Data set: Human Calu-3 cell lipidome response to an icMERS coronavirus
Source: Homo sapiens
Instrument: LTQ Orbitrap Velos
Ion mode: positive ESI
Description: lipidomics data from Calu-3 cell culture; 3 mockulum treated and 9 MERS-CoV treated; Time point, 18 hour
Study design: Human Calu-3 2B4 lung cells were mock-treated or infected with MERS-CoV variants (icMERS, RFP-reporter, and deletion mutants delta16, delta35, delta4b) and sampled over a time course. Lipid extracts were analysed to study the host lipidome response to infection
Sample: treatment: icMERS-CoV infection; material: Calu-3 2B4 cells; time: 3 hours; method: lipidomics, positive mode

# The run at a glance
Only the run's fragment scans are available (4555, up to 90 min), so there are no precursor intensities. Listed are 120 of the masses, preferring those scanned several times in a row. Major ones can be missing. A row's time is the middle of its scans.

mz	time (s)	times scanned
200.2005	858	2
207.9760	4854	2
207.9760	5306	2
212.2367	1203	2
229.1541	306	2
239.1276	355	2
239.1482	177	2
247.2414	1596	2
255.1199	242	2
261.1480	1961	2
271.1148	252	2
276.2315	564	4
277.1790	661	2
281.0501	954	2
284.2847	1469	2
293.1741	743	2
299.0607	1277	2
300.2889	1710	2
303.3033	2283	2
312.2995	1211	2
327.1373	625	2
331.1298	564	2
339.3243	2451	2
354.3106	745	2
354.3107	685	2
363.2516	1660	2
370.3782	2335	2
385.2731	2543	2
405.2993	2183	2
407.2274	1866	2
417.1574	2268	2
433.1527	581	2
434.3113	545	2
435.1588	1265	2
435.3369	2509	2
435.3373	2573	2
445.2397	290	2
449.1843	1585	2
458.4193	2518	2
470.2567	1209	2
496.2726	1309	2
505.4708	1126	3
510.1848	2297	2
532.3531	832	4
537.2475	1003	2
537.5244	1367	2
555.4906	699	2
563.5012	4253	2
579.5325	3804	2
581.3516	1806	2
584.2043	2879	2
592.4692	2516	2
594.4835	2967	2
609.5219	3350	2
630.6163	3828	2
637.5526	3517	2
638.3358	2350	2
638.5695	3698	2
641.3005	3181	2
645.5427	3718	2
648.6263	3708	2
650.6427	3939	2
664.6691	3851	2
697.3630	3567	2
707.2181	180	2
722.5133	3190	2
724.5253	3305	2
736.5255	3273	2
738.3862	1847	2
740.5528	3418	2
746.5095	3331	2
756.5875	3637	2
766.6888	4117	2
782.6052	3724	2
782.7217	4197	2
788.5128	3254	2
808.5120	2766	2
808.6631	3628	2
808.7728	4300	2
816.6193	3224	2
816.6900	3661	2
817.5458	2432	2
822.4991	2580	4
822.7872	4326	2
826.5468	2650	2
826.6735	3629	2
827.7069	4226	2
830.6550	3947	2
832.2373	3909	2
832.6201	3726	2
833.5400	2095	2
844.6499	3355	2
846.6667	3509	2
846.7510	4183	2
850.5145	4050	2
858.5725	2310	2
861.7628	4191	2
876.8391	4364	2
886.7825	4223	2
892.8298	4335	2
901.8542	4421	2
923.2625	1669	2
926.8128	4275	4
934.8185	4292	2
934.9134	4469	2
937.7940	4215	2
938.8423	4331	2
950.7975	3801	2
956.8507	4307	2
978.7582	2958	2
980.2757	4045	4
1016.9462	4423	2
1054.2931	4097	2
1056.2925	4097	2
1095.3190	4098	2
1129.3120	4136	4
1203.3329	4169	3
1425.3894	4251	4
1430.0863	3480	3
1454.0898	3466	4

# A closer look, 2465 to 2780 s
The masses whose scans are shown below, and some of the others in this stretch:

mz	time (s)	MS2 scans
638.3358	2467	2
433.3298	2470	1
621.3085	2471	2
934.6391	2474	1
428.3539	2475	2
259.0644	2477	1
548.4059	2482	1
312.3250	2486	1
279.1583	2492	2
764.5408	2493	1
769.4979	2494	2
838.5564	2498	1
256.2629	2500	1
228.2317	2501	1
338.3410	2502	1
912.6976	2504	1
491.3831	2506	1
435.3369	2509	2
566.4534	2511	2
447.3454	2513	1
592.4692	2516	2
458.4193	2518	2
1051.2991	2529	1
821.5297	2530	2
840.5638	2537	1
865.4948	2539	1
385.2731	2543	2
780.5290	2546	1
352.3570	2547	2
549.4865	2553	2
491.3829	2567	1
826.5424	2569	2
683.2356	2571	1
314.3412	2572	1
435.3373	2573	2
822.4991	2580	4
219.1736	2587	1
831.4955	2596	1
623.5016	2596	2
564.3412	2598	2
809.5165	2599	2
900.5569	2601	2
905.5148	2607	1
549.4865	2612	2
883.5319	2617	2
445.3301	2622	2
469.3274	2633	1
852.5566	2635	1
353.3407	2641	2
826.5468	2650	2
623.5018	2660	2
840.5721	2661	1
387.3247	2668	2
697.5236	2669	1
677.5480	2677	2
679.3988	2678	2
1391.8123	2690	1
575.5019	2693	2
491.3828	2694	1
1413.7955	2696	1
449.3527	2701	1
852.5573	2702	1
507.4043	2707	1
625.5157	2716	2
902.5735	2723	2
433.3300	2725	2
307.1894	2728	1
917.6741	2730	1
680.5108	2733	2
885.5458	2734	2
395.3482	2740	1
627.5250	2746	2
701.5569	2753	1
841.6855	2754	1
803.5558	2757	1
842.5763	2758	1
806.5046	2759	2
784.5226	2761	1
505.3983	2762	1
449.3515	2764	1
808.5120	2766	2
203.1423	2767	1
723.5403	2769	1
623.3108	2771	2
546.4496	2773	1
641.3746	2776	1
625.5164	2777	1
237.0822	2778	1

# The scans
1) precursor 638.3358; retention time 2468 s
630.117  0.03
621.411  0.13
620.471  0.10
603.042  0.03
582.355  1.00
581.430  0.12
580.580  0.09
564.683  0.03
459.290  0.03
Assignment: Tentative composition C33H54NO7P2+. This ion alone may not settle the call.

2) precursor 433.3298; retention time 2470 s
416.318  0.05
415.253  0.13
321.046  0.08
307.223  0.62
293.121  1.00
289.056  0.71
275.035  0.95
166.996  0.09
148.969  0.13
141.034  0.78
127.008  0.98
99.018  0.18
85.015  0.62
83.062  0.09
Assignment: Tentative composition C27H45O4+. This scan alone may not settle the call. Some main peaks are unassigned, so the spectrum may be mixed.

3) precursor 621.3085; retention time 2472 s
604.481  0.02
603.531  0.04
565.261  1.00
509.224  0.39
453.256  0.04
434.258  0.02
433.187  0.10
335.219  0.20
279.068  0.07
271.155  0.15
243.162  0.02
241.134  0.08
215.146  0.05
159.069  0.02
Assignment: The ion is C33H51O7P2+. This scan alone may not settle the call.

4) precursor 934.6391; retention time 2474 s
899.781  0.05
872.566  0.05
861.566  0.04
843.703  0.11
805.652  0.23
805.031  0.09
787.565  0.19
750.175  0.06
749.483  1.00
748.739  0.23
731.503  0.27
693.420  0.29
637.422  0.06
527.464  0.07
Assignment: Tentative composition C56H88NO10+. This scan alone may not settle the call.

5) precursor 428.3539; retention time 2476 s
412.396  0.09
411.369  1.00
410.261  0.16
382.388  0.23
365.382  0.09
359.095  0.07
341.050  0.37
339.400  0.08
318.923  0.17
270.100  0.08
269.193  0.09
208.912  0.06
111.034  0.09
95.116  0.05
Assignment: The ion is C25H50NO2S+. This scan alone may not settle the call. Some main peaks are unassigned, so the spectrum may be mixed.

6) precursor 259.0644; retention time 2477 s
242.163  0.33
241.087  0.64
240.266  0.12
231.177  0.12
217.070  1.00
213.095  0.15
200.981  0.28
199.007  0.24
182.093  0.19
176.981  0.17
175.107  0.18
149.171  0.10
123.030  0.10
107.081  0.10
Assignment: Fragments with one fitting formula: 107.081 C3H11N2O2+. No formula scored well. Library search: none.

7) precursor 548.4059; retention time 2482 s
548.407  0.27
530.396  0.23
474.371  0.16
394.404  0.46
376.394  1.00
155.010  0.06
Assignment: Likely the lipid LPE O-24:2 (C29H58NO6P, [M+H]+). This scan alone may not settle the call.
Fragment ions:
- m/z 155.010 C3H8O5P+
- m/z 376.394 C26H50N+
- m/z 394.404 C26H52NO+
- m/z 474.371 C26H53NO4P+ (C3H6O2 lost)
- m/z 530.396 C29H57NO5P+ (H2O lost)
- m/z 548.407 precursor

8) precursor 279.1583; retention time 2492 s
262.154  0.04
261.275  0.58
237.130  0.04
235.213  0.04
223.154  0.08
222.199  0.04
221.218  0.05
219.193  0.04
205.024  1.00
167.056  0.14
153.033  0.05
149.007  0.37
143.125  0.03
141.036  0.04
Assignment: The ion is C16H23O4+. This scan alone may not settle the call. Some main peaks are unassigned, so the spectrum may be mixed.

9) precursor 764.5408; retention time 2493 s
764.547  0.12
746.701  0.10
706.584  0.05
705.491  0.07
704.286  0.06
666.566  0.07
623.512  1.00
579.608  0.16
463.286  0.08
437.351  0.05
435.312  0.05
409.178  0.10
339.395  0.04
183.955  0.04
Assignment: Tentative composition C40H79NO10P+.
Fragment ions:
- m/z 409.178 C21H30O6P+
- m/z 579.608 C39H79O2+
- m/z 666.566 C40H76NO6+ (H3PO4 lost)
- m/z 764.547 precursor

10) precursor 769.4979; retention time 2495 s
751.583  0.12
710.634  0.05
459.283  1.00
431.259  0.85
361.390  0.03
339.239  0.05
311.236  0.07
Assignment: Tentative composition C40H75NaO10P+.
Fragment ions:
- m/z 311.236 C22H31O+
- m/z 339.239 C16H35O7+
- m/z 459.283 C22H45NaO6P+

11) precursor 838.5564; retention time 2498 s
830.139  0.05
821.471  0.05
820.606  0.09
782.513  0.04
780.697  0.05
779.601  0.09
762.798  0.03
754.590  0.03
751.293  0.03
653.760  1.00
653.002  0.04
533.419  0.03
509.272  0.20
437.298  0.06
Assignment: Tentative composition C46H81NO10P+. Some main peaks are unassigned, so the spectrum may be mixed.

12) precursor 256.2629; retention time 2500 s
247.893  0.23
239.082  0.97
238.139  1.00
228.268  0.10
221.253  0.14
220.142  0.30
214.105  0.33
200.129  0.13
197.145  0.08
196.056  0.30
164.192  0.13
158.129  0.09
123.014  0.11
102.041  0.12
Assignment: Tentative composition C16H34NO+. This scan alone may not settle the call. Some main peaks are unassigned, so the spectrum may be mixed.

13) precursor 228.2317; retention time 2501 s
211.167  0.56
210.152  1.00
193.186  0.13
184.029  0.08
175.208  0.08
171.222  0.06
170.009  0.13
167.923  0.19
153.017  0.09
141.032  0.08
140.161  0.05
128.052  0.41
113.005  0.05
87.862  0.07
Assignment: The ion is C14H30NO+. This scan alone may not settle the call. Some main peaks are unassigned, so the spectrum may be mixed.

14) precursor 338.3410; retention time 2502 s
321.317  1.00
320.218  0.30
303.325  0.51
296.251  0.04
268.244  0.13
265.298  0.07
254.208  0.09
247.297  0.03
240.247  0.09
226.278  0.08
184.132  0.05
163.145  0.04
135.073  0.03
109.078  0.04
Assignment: Tentative composition C22H44NO+.

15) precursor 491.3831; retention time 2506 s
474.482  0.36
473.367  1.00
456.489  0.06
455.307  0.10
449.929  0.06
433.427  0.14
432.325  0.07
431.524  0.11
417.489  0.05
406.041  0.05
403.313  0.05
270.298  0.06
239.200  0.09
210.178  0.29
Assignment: Tentative composition C29H51N2O4+. This scan alone may not settle the call.

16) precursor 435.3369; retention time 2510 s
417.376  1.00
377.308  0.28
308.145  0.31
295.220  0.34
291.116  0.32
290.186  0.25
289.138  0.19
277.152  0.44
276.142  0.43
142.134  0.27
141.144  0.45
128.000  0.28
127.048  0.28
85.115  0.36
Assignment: Fragments with one fitting formula: 142.134 C7H16N3+. No formula scored well. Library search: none.

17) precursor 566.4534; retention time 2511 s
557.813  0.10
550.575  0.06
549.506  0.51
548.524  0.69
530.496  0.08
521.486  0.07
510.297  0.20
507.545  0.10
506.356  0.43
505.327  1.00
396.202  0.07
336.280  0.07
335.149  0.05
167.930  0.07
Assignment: The ion is C30H65NO6P+. This scan alone may not settle the call. Some main peaks are unassigned, so the spectrum may be mixed.

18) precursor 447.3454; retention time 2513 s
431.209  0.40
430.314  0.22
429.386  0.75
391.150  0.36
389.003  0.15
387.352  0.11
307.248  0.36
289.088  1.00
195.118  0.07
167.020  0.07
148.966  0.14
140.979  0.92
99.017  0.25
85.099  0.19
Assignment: Tentative composition C28H47O4+. Some main peaks are unassigned, so the spectrum may be mixed.

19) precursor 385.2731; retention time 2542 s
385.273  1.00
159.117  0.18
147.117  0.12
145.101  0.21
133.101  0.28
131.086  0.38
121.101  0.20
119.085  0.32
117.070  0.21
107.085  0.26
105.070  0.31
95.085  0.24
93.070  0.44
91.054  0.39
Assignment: The ion is C25H37O3+.
Fragment ions:
- m/z 91.054 C7H7+
- m/z 93.070 C7H9+
- m/z 95.085 C7H11+
- m/z 105.070 C8H9+
- m/z 107.085 C8H11+
- m/z 117.070 C9H9+
- m/z 119.085 C9H11+
- m/z 121.101 C9H13+
- m/z 131.086 C10H11+
- m/z 133.101 C10H13+
- m/z 145.101 C11H13+
- m/z 147.117 C11H15+
- m/z 159.117 C12H15+
- m/z 385.273 precursor

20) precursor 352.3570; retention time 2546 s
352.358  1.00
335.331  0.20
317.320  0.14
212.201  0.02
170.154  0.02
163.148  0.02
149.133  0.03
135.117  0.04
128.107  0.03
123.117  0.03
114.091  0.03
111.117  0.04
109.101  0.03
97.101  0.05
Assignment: Ion C23H46NO+, likely [M+H]+ of C23H45NO; structure open. Likely class: Fatty Acyls.
Fragment ions:
- m/z 97.101 C7H13+
- m/z 109.101 C8H13+
- m/z 111.117 C8H15+
- m/z 114.091 C6H12NO+
- m/z 123.117 C9H15+
- m/z 128.107 C7H14NO+
- m/z 135.117 C10H15+
- m/z 149.133 C11H17+
- m/z 163.148 C12H19+
- m/z 170.154 C10H20NO+
- m/z 212.201 C13H26NO+
- m/z 317.320 C23H41+ (H2O + NH3 lost)
- m/z 335.331 C23H43O+ (NH3 lost)
- m/z 352.358 precursor

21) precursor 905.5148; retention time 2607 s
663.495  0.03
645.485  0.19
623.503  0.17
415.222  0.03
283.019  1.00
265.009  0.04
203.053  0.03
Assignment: [M+Na]+ of PI 38:6, C47H79O13P.
Fragment ions:
- m/z 265.009 C6H11NaO8P+
- m/z 283.019 C6H13NaO9P+

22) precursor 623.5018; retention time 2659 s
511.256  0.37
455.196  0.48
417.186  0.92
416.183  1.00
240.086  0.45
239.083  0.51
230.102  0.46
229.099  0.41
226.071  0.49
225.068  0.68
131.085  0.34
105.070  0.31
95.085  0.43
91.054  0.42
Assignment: The ion is C41H67O4+. This scan alone may not settle the call.

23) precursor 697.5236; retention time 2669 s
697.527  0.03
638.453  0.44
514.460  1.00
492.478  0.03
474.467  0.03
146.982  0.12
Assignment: [M+Na]+ of SM 32:1;O2, C37H75N2O6P.
Fragment ions:
- m/z 146.982 C2H5NaO4P+
- m/z 514.460 C32H61NNaO2+
- m/z 638.453 C34H66NNaO6P+ (C3H9N lost)
- m/z 697.527 precursor

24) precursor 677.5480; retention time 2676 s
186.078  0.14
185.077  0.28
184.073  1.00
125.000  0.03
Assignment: Likely inorganic or metal-containing ion. This scan alone may not settle the call.

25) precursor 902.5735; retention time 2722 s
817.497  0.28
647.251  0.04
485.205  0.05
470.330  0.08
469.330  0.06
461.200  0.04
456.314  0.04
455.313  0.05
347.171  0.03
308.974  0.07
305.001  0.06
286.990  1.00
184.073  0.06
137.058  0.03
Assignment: A weak lead: PI 38:5, C47H81O13P, [M+NH4]+. This ion alone may not settle the call.
Fragment ions:
- m/z 184.073 C5H15NO4P+
- m/z 455.313 C22H48O7P+

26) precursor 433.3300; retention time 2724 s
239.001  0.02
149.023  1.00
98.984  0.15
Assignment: Tentative composition C27H45O4+.
Fragment ions:
- m/z 149.023 C8H5O3+
Structure candidates for C27H44O4 [M+H]+, most likely first:
- 2-O-decyl 1-O-nonyl benzene-1,2-dicarboxylate, CCCCCCCCCCOC(=O)c1ccccc1C(=O)OCCCCCCCCC (16%)
- something else (84%)

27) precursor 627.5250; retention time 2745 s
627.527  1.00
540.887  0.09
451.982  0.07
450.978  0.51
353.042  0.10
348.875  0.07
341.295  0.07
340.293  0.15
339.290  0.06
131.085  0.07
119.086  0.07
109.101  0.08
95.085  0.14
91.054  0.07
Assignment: Fragments with one fitting formula: 131.085 C10H11+, 119.086 C9H11+, 109.101 C8H13+, 95.085 C7H11+, 91.054 C7H7+. No formula scored well. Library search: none.

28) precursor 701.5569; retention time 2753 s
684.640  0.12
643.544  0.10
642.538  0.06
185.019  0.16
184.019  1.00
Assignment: Tentative composition C39H78N2O6P+. This scan alone may not settle the call.

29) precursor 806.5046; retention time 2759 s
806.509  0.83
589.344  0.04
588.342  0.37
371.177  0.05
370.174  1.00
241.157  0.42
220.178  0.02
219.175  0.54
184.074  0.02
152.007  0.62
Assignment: [M+Na]+ of C48H69N3O6; a weak lead is CC(C)Cc1cc(Cn2c(=O)n(Cc3cc(CC(C)C)c(O)c(C(C)(C)C)c3)c(=O)n(Cc3cc(CC(C)C)c(O)c(C(C)(C)C)c3)c2=O)cc(C(C)(C)C)c1O or something close to it. Likely class: Benzene and substituted derivatives.
Fragment ions:
- m/z 152.007 C3H3N3NaO3+
- m/z 219.175 C15H23O+
- m/z 241.157 C15H22NaO+
- m/z 370.174 C18H25N3NaO4+
- m/z 806.509 precursor

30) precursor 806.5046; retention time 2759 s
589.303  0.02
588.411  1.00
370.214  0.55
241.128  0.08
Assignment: Ion C48H69N3NaO6+, likely [M+Na]+ of C48H69N3O6; structure open. Likely class: Benzene and substituted derivatives. This scan alone may not settle the call.
Fragment ions:
- m/z 370.214 C24H29NNaO+

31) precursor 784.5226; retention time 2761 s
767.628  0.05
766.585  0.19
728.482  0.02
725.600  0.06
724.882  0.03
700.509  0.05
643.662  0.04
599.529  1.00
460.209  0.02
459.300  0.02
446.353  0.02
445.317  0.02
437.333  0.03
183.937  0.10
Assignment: Comes out with scan 29, and the two masses fit one molecule, C48H69N3O6, as [M+Na]+ there and [M+H]+ here. The ion is then C48H70N3O6+.
Fragment ions:
- m/z 599.529 C42H67N2+

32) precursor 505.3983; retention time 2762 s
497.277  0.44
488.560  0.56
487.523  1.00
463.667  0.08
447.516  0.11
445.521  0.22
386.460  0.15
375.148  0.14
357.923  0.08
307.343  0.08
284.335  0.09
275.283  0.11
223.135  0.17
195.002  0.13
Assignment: Likely siloxane background ion. This scan alone may not settle the call.

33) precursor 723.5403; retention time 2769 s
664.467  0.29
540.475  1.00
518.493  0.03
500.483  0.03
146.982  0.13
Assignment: A weak lead: SM 34:2;O2, C39H77N2O6P, [M+Na]+.
Fragment ions:
- m/z 146.982 C2H5NaO4P+
- m/z 540.475 C34H63NNaO2+
- m/z 664.467 C36H68NNaO6P+ (C3H9N lost)

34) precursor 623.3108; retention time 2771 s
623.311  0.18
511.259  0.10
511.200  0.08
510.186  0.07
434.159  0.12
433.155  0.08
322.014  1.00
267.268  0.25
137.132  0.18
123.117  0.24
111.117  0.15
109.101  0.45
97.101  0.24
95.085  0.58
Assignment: Fragments with one fitting formula: 137.132 C10H17+, 123.117 C9H15+, 111.117 C8H15+, 109.101 C8H13+, 97.101 C7H13+, 95.085 C7H11+. No formula scored well. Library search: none.

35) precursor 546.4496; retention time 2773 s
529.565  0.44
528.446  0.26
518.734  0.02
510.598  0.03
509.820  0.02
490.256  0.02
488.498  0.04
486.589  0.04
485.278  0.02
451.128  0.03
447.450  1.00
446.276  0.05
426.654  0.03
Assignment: Tentative composition C34H60NO4+. This scan alone may not settle the call. Some main peaks are unassigned, so the spectrum may be mixed.

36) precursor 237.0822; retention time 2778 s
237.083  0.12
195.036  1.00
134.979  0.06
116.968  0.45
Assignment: Likely inorganic or metal-containing ion.

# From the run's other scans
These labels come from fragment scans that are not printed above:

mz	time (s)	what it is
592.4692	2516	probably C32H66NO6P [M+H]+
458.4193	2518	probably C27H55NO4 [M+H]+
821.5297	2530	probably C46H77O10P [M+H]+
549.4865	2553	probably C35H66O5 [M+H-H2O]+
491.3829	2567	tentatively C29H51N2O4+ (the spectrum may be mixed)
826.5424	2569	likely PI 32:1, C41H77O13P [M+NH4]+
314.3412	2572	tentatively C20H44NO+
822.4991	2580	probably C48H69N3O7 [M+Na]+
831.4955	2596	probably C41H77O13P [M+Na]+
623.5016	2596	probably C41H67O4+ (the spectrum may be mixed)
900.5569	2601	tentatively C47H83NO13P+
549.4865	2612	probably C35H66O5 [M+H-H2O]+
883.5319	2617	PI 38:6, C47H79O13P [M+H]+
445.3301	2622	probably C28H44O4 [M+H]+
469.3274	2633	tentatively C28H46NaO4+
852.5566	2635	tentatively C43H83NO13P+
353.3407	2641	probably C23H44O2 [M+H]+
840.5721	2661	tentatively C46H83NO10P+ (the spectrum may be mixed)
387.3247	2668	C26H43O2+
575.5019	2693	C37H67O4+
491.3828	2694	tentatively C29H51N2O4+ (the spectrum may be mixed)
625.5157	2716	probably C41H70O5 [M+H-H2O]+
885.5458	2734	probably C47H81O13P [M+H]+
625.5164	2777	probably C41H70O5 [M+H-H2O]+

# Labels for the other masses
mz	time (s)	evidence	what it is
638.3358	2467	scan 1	tentatively C33H54NO7P2+
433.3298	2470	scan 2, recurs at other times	tentatively C27H45O4+ (the spectrum may be mixed) (perhaps background, or a peak's tail)
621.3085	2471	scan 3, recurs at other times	probably C33H51O7P2+ (perhaps background, or a peak's tail)
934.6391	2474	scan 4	tentatively C56H88NO10+
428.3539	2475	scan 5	probably C25H50NO2S+ (the spectrum may be mixed)
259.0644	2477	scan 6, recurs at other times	no label (perhaps background, or a peak's tail)
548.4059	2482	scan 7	likely LPE O-24:2, C29H58NO6P [M+H]+
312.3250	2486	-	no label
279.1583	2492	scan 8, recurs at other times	probably C16H23O4+ (the spectrum may be mixed) (perhaps background, or a peak's tail)
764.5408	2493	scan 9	tentatively C40H79NO10P+
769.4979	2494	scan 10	tentatively C40H75NaO10P+
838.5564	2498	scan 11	tentatively C46H81NO10P+ (the spectrum may be mixed)
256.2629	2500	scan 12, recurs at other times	tentatively C16H34NO+ (the spectrum may be mixed) (perhaps background, or a peak's tail)
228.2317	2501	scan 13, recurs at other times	probably C14H30NO+ (the spectrum may be mixed) (perhaps background, or a peak's tail)
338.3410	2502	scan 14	tentatively C22H44NO+
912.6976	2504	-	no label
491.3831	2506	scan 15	tentatively C29H51N2O4+
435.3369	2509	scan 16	no label
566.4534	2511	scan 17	probably C30H65NO6P+ (the spectrum may be mixed)
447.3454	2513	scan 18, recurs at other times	tentatively C28H47O4+ (the spectrum may be mixed) (perhaps background, or a peak's tail)
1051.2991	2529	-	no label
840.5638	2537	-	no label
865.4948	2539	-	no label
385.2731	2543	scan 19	C25H37O3+
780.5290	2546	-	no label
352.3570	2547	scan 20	probably C23H45NO [M+H]+
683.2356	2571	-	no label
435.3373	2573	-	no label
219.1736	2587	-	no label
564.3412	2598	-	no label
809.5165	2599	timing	probably [M+H]+ of the molecule that gives 831.4955 (C41H77O13P)
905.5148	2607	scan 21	PI 38:6, C47H79O13P [M+Na]+
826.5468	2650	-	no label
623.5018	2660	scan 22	probably C41H67O4+
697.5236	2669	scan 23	SM 32:1;O2, C37H75N2O6P [M+Na]+
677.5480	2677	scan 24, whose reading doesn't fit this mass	no label
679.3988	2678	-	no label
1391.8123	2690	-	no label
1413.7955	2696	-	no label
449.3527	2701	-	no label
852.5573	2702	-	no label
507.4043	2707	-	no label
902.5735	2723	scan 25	tentatively PI 38:5, C47H81O13P [M+NH4]+
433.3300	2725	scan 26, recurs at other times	tentatively C27H45O4+ (perhaps background, or a peak's tail)
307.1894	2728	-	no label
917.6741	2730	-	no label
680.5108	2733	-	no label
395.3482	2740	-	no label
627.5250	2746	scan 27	no label
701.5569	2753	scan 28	tentatively C39H78N2O6P+
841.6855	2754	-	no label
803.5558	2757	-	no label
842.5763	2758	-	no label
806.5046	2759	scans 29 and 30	tentatively CC(C)Cc1cc(Cn2c(=O)n(Cc3cc(CC(C)C)c(O)c(C(C)(C)C)c3)c(=O)n(Cc3cc(CC(C)C)c(O)c(C(C)(C)C)c3)c2=O)cc(C(C)(C)C)c1O or an isomer, C48H69N3O6 [M+Na]+, usually a lab contaminant
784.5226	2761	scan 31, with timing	probably [M+H]+ of the molecule that gives 806.5046 (C48H69N3O6), usually a lab contaminant
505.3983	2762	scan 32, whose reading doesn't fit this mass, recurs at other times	no label (perhaps background, or a peak's tail)
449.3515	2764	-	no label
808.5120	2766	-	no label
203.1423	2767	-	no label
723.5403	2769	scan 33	tentatively SM 34:2;O2, C39H77N2O6P [M+Na]+
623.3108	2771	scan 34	no label
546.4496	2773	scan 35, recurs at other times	tentatively C34H60NO4+ (the spectrum may be mixed) (perhaps background, or a peak's tail)
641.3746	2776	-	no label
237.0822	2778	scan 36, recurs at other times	probably an inorganic or metal-containing ion (perhaps background, or a peak's tail)

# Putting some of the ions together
- At 2596 s, 2 masses probably come from one molecule, C41H77O13P: 831.4955 [M+Na]+ and 809.5165 [M+H]+.
- At 2759 s, 2 masses probably come from one molecule, tentatively CC(C)Cc1cc(Cn2c(=O)n(Cc3cc(CC(C)C)c(O)c(C(C)(C)C)c3)c(=O)n(Cc3cc(CC(C)C)c(O)c(C(C)(C)C)c3)c2=O)cc(C(C)(C)C)c1O or an isomer (C48H69N3O6), usually a lab contaminant: 806.5046 [M+Na]+ and 784.5226 [M+H]+.